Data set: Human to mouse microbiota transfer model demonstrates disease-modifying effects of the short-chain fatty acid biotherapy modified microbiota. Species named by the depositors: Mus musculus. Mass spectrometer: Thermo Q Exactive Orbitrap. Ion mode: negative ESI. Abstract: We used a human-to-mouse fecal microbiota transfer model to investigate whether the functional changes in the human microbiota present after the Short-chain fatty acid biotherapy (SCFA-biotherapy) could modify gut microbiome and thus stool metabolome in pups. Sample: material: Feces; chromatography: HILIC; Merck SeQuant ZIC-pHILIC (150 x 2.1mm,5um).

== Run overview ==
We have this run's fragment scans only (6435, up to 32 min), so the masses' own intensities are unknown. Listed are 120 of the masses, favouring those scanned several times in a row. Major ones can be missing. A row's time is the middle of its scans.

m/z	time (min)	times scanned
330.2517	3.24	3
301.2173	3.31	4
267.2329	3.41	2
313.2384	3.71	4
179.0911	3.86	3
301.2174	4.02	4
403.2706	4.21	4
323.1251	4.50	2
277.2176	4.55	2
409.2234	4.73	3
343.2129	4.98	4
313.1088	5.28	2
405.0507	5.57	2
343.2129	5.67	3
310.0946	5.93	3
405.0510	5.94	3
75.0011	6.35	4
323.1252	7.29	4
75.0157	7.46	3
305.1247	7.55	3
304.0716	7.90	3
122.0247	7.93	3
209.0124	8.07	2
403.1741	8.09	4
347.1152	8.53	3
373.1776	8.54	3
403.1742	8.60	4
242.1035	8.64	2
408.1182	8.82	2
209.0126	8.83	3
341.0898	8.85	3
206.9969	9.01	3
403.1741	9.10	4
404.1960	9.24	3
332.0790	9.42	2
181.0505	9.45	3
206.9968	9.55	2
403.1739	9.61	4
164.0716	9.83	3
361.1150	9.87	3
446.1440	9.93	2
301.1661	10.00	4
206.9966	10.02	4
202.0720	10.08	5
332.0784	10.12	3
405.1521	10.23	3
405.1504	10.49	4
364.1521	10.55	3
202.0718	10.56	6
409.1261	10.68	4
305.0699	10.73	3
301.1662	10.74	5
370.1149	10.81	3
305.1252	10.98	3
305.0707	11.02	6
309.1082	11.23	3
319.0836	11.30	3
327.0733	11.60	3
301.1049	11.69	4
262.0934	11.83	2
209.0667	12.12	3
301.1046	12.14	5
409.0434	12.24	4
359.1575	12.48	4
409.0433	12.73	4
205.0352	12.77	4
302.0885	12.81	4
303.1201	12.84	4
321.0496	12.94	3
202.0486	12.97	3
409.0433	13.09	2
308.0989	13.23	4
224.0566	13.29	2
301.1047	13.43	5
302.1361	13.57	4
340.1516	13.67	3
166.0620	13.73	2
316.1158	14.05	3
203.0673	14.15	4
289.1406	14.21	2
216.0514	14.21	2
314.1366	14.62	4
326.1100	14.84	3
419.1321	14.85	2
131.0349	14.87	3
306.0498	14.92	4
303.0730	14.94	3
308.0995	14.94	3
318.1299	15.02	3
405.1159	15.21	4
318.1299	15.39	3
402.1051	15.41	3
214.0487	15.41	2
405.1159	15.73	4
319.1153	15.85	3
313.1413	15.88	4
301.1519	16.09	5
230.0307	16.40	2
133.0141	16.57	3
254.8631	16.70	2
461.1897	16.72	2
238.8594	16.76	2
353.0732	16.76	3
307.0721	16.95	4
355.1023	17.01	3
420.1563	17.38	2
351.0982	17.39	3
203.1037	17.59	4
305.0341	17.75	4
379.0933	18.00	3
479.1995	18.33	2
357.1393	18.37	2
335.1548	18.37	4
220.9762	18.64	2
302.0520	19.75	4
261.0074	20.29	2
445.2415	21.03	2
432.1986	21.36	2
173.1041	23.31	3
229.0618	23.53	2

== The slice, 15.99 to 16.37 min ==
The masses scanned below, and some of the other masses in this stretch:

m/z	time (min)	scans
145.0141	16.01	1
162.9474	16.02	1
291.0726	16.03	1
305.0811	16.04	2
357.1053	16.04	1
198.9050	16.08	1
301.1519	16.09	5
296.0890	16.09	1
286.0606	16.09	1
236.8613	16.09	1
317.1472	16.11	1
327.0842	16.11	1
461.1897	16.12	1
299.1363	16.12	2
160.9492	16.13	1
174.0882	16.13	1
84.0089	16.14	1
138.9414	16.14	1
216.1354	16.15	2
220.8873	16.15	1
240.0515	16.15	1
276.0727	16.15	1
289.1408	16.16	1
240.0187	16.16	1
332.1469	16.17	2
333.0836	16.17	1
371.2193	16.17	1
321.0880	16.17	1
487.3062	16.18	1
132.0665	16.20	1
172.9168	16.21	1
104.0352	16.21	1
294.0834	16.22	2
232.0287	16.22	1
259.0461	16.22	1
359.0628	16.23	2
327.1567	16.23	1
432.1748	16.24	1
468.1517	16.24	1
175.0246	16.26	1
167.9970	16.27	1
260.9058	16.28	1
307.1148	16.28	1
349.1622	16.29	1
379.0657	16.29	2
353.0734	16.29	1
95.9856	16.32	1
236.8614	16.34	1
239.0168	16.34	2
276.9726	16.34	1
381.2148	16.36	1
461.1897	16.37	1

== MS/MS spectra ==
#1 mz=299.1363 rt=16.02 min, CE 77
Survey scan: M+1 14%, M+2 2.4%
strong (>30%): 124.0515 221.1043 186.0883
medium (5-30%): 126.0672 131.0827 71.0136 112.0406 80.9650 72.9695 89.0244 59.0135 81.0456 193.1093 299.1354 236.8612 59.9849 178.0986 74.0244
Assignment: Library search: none. Candidate ion formulas, none certain: C12H19N4O5-, score 0.60. Top candidate: [M-H]- of C12H20N4O5. Assuming C12H19N4O5-: assigned ions: 221.1043 C10H13N4O2-, 193.1093 C9H13N4O-, 186.0883 C7H12N3O3-, 178.0986 C9H12N3O-, 131.0827 C5H11N2O2-, 126.0672 C5H8N3O-, 124.0515 C5H6N3O-, 112.0406 C5H6NO2-, 89.0244 C3H5O3-, 81.0456 C4H5N2-, 74.0244 C2H4NO2-, 71.0136 C3H3O2-, 59.0135 C2H3O2-.

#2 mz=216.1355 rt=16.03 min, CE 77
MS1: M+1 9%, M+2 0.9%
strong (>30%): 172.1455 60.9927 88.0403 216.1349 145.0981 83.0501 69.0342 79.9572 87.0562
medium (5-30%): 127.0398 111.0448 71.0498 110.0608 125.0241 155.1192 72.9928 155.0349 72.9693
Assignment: Likely formula C9H19N3O3 ([M-H]-, ion C9H18N3O3-). Confidence 0.97. Likely class: Carboxylic acids and derivatives.
Chance of each structure for C9H19N3O3 [M-H]-:
- Ala-Lys, CC(N)C(=O)NC(CCCCN)C(=O)O (0.43)
- other (0.57)
Peak assignments:
- 60.9927: CHO3-
- 69.0342: C4H5O-
- 71.0498: C4H7O-
- 72.9928: C2HO3-
- 83.0501: C5H7O-
- 87.0562: C3H7N2O-
- 88.0403: C3H6NO2-
- 110.0608: C6H8NO-
- 111.0448: C6H7O2-
- 127.0398: C6H7O3-
- 145.0981: C6H13N2O2-
- 155.1192: C8H15N2O-
- 172.1455: C8H18N3O-
- 216.1349: precursor

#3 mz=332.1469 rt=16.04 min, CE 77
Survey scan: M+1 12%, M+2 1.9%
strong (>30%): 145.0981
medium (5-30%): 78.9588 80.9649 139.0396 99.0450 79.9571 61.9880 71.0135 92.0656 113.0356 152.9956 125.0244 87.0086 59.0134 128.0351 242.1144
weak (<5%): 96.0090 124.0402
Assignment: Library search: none. Formula: undetermined. Fragments with one fitting formula: 145.0981 C6H13N2O2-, 139.0396 C7H7O3-, 128.0351 C5H6NO3-, 125.0244 C6H5O3-, 113.0356 C4H5N2O2-, 99.0450 C5H7O2-, 87.0086 C3H3O3-, 71.0135 C3H3O2-, 59.0134 C2H3O2-.

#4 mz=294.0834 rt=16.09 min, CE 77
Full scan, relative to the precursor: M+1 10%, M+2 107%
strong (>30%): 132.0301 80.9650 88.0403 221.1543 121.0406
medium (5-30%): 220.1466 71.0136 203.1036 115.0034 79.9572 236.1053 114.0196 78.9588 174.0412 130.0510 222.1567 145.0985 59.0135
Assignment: Likely formula C10H17NO9 ([M-H]-, ion C10H16NO9-). Much of the strong signal is not assigned to this ion.

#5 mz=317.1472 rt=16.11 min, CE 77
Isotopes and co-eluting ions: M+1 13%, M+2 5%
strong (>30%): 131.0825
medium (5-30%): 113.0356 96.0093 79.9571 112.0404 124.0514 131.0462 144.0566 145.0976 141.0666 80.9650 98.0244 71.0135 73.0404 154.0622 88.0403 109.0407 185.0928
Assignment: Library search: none. Candidate ion formulas, none certain: C12H21N4O6-, score 0.10. Fragments with one fitting formula: 154.0622 C6H8N3O2-, 145.0976 C6H13N2O2-, 141.0666 C6H9N2O2-, 131.0825 C5H11N2O2-, 124.0514 C5H6N3O-, 113.0356 C4H5N2O2-, 112.0404 C5H6NO2-, 109.0407 C5H5N2O-, 98.0244 C4H4NO2-, 96.0093 C4H2NO2-, 88.0403 C3H6NO2-, 73.0404 C2H5N2O-, 71.0135 C3H3O2-.

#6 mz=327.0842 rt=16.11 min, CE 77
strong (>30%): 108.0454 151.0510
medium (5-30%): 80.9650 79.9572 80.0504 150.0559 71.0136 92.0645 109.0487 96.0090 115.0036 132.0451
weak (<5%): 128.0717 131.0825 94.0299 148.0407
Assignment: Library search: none. Candidate ion formulas, none certain: C14H19N2O3S2-, score 0.52. Top candidate: [M-H]- of C14H20N2O3S2. Assuming C14H19N2O3S2-: peaks explained: 151.0510 C7H7N2O2-, 150.0559 C8H8NO2-, 148.0407 C8H6NO2-, 132.0451 C8H6NO-, 131.0825 C5H11N2O2-, 128.0717 C6H10NO2-, 108.0454 C6H6NO-, 96.0090 C4H2NO2-, 94.0299 C5H4NO-, 80.9650 HO3S-, 80.0504 C5H6N-, 71.0136 C3H3O2-. The spectrum may be mixed.

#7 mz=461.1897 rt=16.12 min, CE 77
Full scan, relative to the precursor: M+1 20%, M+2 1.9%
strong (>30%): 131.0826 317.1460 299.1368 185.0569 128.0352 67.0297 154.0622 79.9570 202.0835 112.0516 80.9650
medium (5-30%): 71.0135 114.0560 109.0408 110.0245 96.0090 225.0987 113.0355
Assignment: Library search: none. Candidate ion formulas, none certain: C19H25N8O6-, score 0.28; C18H29N4O10-, score 0.10. Mass differences fit C6H10O5 to 299.1368. Fragments with one fitting formula: 154.0622 C6H8N3O2-, 131.0826 C5H11N2O2-, 128.0352 C5H6NO3-, 114.0560 C5H8NO2-, 113.0355 C4H5N2O2-, 112.0516 C4H6N3O-, 110.0245 C5H4NO2-, 109.0408 C5H5N2O-, 96.0090 C4H2NO2-, 71.0135 C3H3O2-, 67.0297 C3H3N2-.

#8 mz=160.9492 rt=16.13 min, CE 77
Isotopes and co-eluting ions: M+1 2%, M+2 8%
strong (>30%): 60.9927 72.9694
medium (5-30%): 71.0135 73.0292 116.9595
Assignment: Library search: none. Formula: undetermined.

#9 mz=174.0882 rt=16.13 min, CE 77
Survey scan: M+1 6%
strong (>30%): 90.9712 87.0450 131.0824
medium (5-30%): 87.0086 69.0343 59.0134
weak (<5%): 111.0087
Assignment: Likely formula C6H13N3O3 ([M-H]-, ion C6H12N3O3-). Confidence 0.72.
Chance of each structure for C6H13N3O3 [M-H]-:
- 3-[2-(carbamoylamino)ethylamino]propanoic acid, NC(=O)NCCNCCC(=O)O (0.08)
- 5-amino-2-(carbamoylamino)pentanoic acid, NCCCC(NC(N)=O)C(=O)O (0.03)
- other (0.89)
Peak assignments:
- 59.0134: C2H3O2-
- 69.0343: C4H5O-
- 87.0086: C3H3O3-
- 87.0450: C4H7O2-
- 131.0824: C5H11N2O2-

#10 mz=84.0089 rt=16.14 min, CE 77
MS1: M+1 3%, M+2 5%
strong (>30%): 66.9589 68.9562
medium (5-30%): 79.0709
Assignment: Likely formula C3H3NO2 ([M-H]-, ion C3H2NO2-).

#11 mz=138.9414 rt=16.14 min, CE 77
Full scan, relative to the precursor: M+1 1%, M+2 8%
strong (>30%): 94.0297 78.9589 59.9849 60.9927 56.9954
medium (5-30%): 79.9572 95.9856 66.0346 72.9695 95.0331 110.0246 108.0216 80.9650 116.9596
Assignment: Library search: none. Formula: undetermined.

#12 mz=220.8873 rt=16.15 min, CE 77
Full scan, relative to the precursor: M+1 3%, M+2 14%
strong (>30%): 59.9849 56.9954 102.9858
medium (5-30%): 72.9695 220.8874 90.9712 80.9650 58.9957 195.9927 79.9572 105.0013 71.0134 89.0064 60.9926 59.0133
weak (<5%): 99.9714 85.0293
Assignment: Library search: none. Formula: undetermined.

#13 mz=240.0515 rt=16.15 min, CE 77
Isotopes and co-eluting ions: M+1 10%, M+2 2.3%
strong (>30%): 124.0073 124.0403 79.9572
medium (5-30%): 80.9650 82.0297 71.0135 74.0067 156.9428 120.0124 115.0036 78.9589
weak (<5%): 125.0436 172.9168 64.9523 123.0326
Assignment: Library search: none. Formula: undetermined. Fragments with one fitting formula: 124.0403 C6H6NO2-, 115.0036 C4H3O4-, 82.0297 C4H4NO-, 71.0135 C3H3O2-.

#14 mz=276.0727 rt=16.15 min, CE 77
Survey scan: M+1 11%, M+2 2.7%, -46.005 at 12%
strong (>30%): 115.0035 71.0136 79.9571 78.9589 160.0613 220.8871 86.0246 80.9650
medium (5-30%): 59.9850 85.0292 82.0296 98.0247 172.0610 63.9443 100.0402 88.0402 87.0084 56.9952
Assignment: Ion formula C10H14NO8-; adduct and structure open. This ion alone may not settle the call. Confidence 0.92.
Peak assignments:
- 71.0136: C3H3O2-
- 82.0296: C4H4NO-
- 85.0292: C4H5O2-
- 86.0246: C3H4NO2-
- 87.0084: C3H3O3-
- 88.0402: C3H6NO2-
- 98.0247: C4H4NO2-
- 100.0402: C4H6NO2-
- 115.0035: C4H3O4-
- 160.0613: C6H10NO4-
- 172.0610: C7H10NO4-

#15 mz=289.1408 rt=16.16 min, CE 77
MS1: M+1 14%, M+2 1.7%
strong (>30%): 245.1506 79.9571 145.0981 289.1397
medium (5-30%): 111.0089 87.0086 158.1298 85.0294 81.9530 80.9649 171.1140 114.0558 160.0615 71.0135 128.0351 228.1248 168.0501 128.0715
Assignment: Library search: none. Formula: undetermined. Mass differences fit CO2 to 245.1506. Fragments with one fitting formula: 171.1140 C8H15N2O2-, 160.0615 C6H10NO4-, 158.1298 C7H16N3O-, 145.0981 C6H13N2O2-, 128.0715 C6H10NO2-, 128.0351 C5H6NO3-, 114.0558 C5H8NO2-, 111.0089 C5H3O3-, 87.0086 C3H3O3-, 85.0294 C4H5O2-, 71.0135 C3H3O2-.

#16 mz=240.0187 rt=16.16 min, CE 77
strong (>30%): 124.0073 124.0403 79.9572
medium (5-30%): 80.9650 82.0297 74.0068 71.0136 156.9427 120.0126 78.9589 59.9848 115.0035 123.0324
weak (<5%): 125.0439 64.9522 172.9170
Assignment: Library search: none. Candidate ion formulas, none certain: C6H10NO7S-, score 0.45. Fragments with one fitting formula: 124.0403 C6H6NO2-, 115.0035 C4H3O4-, 82.0297 C4H4NO-, 71.0136 C3H3O2-. The spectrum may be mixed.

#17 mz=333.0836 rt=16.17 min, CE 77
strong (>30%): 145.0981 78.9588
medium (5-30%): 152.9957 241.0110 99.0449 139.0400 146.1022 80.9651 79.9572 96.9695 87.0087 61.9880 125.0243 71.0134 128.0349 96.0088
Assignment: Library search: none. Formula: undetermined. Fragments with one fitting formula: 139.0400 C7H7O3-, 128.0349 C5H6NO3-, 125.0243 C6H5O3-, 99.0449 C5H7O2-, 96.0088 C4H2NO2-, 87.0087 C3H3O3-, 71.0134 C3H3O2-. The spectrum may be mixed.

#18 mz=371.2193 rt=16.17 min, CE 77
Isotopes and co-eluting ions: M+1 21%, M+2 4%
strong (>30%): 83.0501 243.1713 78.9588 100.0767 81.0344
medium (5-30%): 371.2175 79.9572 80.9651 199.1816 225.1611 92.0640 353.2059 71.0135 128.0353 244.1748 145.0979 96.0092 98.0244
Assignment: Likely formula C18H32N2O6 ([M-H]-, ion C18H31N2O6-). Confidence 0.97.
Chance of each structure for C18H32N2O6 [M-H]-:
- O=C(O)CCCCC(=O)NCCCCCCNC(=O)CCCCC(=O)O (0.52)
- other (0.48)
Peak assignments:
- 71.0135: C3H3O2-
- 81.0344: C5H5O-
- 83.0501: C5H7O-
- 96.0092: C4H2NO2-
- 98.0244: C4H4NO2-
- 100.0767: C5H10NO-
- 128.0353: C5H6NO3-
- 145.0979: C6H13N2O2-
- 199.1816: C11H23N2O-
- 225.1611: C12H21N2O2-
- 243.1713: C12H23N2O3-
- 371.2175: precursor

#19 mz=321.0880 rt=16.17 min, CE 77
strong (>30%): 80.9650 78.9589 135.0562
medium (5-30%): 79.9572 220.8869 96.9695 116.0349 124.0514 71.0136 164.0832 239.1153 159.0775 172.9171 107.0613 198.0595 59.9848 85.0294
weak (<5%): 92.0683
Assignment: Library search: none. Formula: undetermined. Fragments with one fitting formula: 159.0775 C6H11N2O3-, 124.0514 C5H6N3O-, 116.0349 C4H6NO3-, 107.0613 C6H7N2-, 85.0294 C4H5O2-, 71.0136 C3H3O2-. The spectrum may be mixed.

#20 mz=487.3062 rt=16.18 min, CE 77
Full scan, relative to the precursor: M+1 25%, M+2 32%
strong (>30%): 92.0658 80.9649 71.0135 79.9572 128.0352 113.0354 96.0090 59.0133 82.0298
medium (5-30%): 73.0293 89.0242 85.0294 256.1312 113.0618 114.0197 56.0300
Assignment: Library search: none. Formula: undetermined. Fragments with one fitting formula: 128.0352 C5H6NO3-, 114.0197 C4H4NO3-, 113.0354 C4H5N2O2-, 96.0090 C4H2NO2-, 89.0242 C3H5O3-, 85.0294 C4H5O2-, 82.0298 C4H4NO-, 73.0293 C3H5O2-, 71.0135 C3H3O2-, 59.0133 C2H3O2-. Commonly read as 89.0242 (lactate), though other structures fit.

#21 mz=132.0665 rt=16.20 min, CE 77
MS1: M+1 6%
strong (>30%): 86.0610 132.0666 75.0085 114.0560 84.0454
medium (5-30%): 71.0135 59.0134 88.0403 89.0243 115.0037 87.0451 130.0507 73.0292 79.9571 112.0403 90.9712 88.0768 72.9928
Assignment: Level 4: C5H10NO3-.
Peak assignments:
- 59.0134: C2H3O2-
- 71.0135: C3H3O2-
- 72.9928: C2HO3-
- 73.0292: C3H5O2-
- 75.0085: C2H3O3-
- 84.0454: C4H6NO-
- 86.0610: C4H8NO-
- 87.0451: C4H7O2-
- 88.0403: C3H6NO2-
- 88.0768: C4H10NO-
- 89.0243: C3H5O3-
- 114.0560: C5H8NO2-
- 132.0666: precursor

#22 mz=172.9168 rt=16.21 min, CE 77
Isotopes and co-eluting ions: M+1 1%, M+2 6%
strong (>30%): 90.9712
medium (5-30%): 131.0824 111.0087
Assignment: Reads as inorganic or metal-containing ion. Confidence 0.80.

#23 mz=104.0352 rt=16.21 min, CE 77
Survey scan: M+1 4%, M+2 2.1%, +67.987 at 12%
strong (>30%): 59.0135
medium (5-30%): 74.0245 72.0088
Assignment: Likely formula C3H7NO3 ([M-H]-, ion C3H6NO3-). Confidence 0.92.
Chance of each structure for C3H7NO3 [M-H]-:
- 2,3-dihydroxypropanamide, NC(=O)C(O)CO (0.37)
- N-hydroxy-2-methoxyacetamide, COCC(=O)NO (0.07)
- other (0.56)
Peak assignments:
- 59.0135: C2H3O2-
- 72.0088: C2H2NO2-
- 74.0245: C2H4NO2-

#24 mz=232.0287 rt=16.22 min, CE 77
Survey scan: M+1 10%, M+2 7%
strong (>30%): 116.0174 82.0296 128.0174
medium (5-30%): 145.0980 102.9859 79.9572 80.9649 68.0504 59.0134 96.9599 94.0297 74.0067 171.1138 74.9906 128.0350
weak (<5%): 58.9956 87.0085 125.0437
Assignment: Likely formula C8H11NO5S ([M-H]-, ion C8H10NO5S-). Confidence 0.78.
Peak assignments:
- 58.9956: C2H3S-
- 59.0134: C2H3O2-
- 68.0504: C4H6N-
- 74.0067: C2H4NS-
- 74.9906: C2H3OS-
- 80.9649: HO3S-
- 82.0296: C4H4NO-
- 87.0085: C3H3O3-
- 94.0297: C5H4NO-
- 96.9599: HO4S-
- 102.9859: C3H3O2S-
- 116.0174: C4H6NOS-
- 125.0437: C7H9S-
- 128.0174: C5H6NOS-
- 128.0350: C5H6NO3-

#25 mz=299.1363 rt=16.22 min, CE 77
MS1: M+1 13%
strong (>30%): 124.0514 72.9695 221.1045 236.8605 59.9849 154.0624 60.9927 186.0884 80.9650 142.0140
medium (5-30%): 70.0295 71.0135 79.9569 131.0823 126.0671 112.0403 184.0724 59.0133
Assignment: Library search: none. Formula: undetermined. Fragments with one fitting formula: 142.0140 C5H4NO4-, 131.0823 C5H11N2O2-, 126.0671 C5H8N3O-, 124.0514 C5H6N3O-, 112.0403 C5H6NO2-, 71.0135 C3H3O2-, 70.0295 C3H4NO-, 59.0133 C2H3O2-.

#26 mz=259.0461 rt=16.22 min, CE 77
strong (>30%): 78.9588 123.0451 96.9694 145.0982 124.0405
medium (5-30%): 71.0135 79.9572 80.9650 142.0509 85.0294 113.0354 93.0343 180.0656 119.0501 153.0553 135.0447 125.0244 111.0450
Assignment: Likely formula C10H12O8 ([M-H]-, ion C10H11O8-). Much of the strong signal is not assigned to this ion. The spectrum may be mixed.

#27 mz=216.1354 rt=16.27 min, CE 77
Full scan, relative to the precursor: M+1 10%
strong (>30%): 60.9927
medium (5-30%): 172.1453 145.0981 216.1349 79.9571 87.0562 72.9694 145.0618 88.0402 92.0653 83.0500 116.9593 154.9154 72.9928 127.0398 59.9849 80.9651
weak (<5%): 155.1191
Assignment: Likely formula C9H19N3O3 ([M-H]-, ion C9H18N3O3-). Confidence 0.98. Likely class: Carboxylic acids and derivatives.
Chance of each structure for C9H19N3O3 [M-H]-:
- Ala-Lys, CC(N)C(=O)NC(CCCCN)C(=O)O (0.43)
- other (0.57)
Peak assignments:
- 60.9927: CHO3-
- 72.9928: C2HO3-
- 83.0500: C5H7O-
- 87.0562: C3H7N2O-
- 88.0402: C3H6NO2-
- 127.0398: C6H7O3-
- 145.0618: C5H9N2O3-
- 145.0981: C6H13N2O2-
- 155.1191: C8H15N2O-
- 172.1453: C8H18N3O-
- 216.1349: precursor

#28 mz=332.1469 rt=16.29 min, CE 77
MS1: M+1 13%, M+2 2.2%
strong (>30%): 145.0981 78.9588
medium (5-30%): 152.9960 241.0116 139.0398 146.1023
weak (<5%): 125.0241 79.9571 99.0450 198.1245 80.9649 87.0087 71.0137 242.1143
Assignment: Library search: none. Formula: undetermined. Fragments with one fitting formula: 145.0981 C6H13N2O2-, 139.0398 C7H7O3-.

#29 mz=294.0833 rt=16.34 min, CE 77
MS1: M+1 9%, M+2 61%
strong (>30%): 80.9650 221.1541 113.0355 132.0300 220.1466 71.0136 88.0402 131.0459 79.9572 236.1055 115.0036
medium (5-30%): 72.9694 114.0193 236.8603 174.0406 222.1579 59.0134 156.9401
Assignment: Likely formula C10H17NO9 ([M-H]-, ion C10H16NO9-). Much of the strong signal is not assigned to this ion.

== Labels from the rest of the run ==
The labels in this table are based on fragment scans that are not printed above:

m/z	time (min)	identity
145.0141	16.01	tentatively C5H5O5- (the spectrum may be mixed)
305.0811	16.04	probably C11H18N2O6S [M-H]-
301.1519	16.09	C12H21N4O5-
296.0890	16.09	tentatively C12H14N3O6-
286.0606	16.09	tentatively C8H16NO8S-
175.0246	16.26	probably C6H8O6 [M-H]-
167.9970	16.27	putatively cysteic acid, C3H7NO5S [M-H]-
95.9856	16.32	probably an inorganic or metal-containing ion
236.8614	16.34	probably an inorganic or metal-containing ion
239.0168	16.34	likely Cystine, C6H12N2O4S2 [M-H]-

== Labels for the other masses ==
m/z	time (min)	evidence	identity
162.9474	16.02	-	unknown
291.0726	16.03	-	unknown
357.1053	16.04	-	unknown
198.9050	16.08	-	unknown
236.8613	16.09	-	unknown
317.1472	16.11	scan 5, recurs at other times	unknown (perhaps background, or a peak's tail)
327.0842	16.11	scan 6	unknown
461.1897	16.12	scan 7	unknown
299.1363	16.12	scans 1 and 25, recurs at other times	unknown (perhaps background, or a peak's tail)
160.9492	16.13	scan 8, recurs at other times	unknown (perhaps background, or a peak's tail)
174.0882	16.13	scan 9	probably C6H13N3O3 [M-H]-
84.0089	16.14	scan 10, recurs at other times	probably C3H3NO2 [M-H]- (perhaps background, or a peak's tail)
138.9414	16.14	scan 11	unknown
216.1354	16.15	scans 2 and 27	probably C9H19N3O3 [M-H]-
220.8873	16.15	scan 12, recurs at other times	unknown (perhaps background, or a peak's tail)
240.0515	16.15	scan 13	unknown
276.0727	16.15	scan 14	probably C10H14NO8-
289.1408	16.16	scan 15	unknown
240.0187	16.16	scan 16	unknown
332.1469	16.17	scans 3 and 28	unknown
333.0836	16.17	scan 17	unknown
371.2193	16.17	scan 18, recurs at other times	probably C18H32N2O6 [M-H]- (perhaps background, or a peak's tail)
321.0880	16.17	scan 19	unknown
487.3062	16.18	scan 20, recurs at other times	unknown (perhaps background, or a peak's tail)
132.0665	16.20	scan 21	C5H10NO3-
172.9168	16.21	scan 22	probably an inorganic or metal-containing ion
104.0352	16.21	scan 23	probably C3H7NO3 [M-H]-
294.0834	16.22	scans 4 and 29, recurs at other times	probably C10H17NO9 [M-H]- (the spectrum may be mixed) (perhaps background, or a peak's tail)
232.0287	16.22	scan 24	probably C8H11NO5S [M-H]-
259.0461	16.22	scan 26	probably C10H12O8 [M-H]- (the spectrum may be mixed)
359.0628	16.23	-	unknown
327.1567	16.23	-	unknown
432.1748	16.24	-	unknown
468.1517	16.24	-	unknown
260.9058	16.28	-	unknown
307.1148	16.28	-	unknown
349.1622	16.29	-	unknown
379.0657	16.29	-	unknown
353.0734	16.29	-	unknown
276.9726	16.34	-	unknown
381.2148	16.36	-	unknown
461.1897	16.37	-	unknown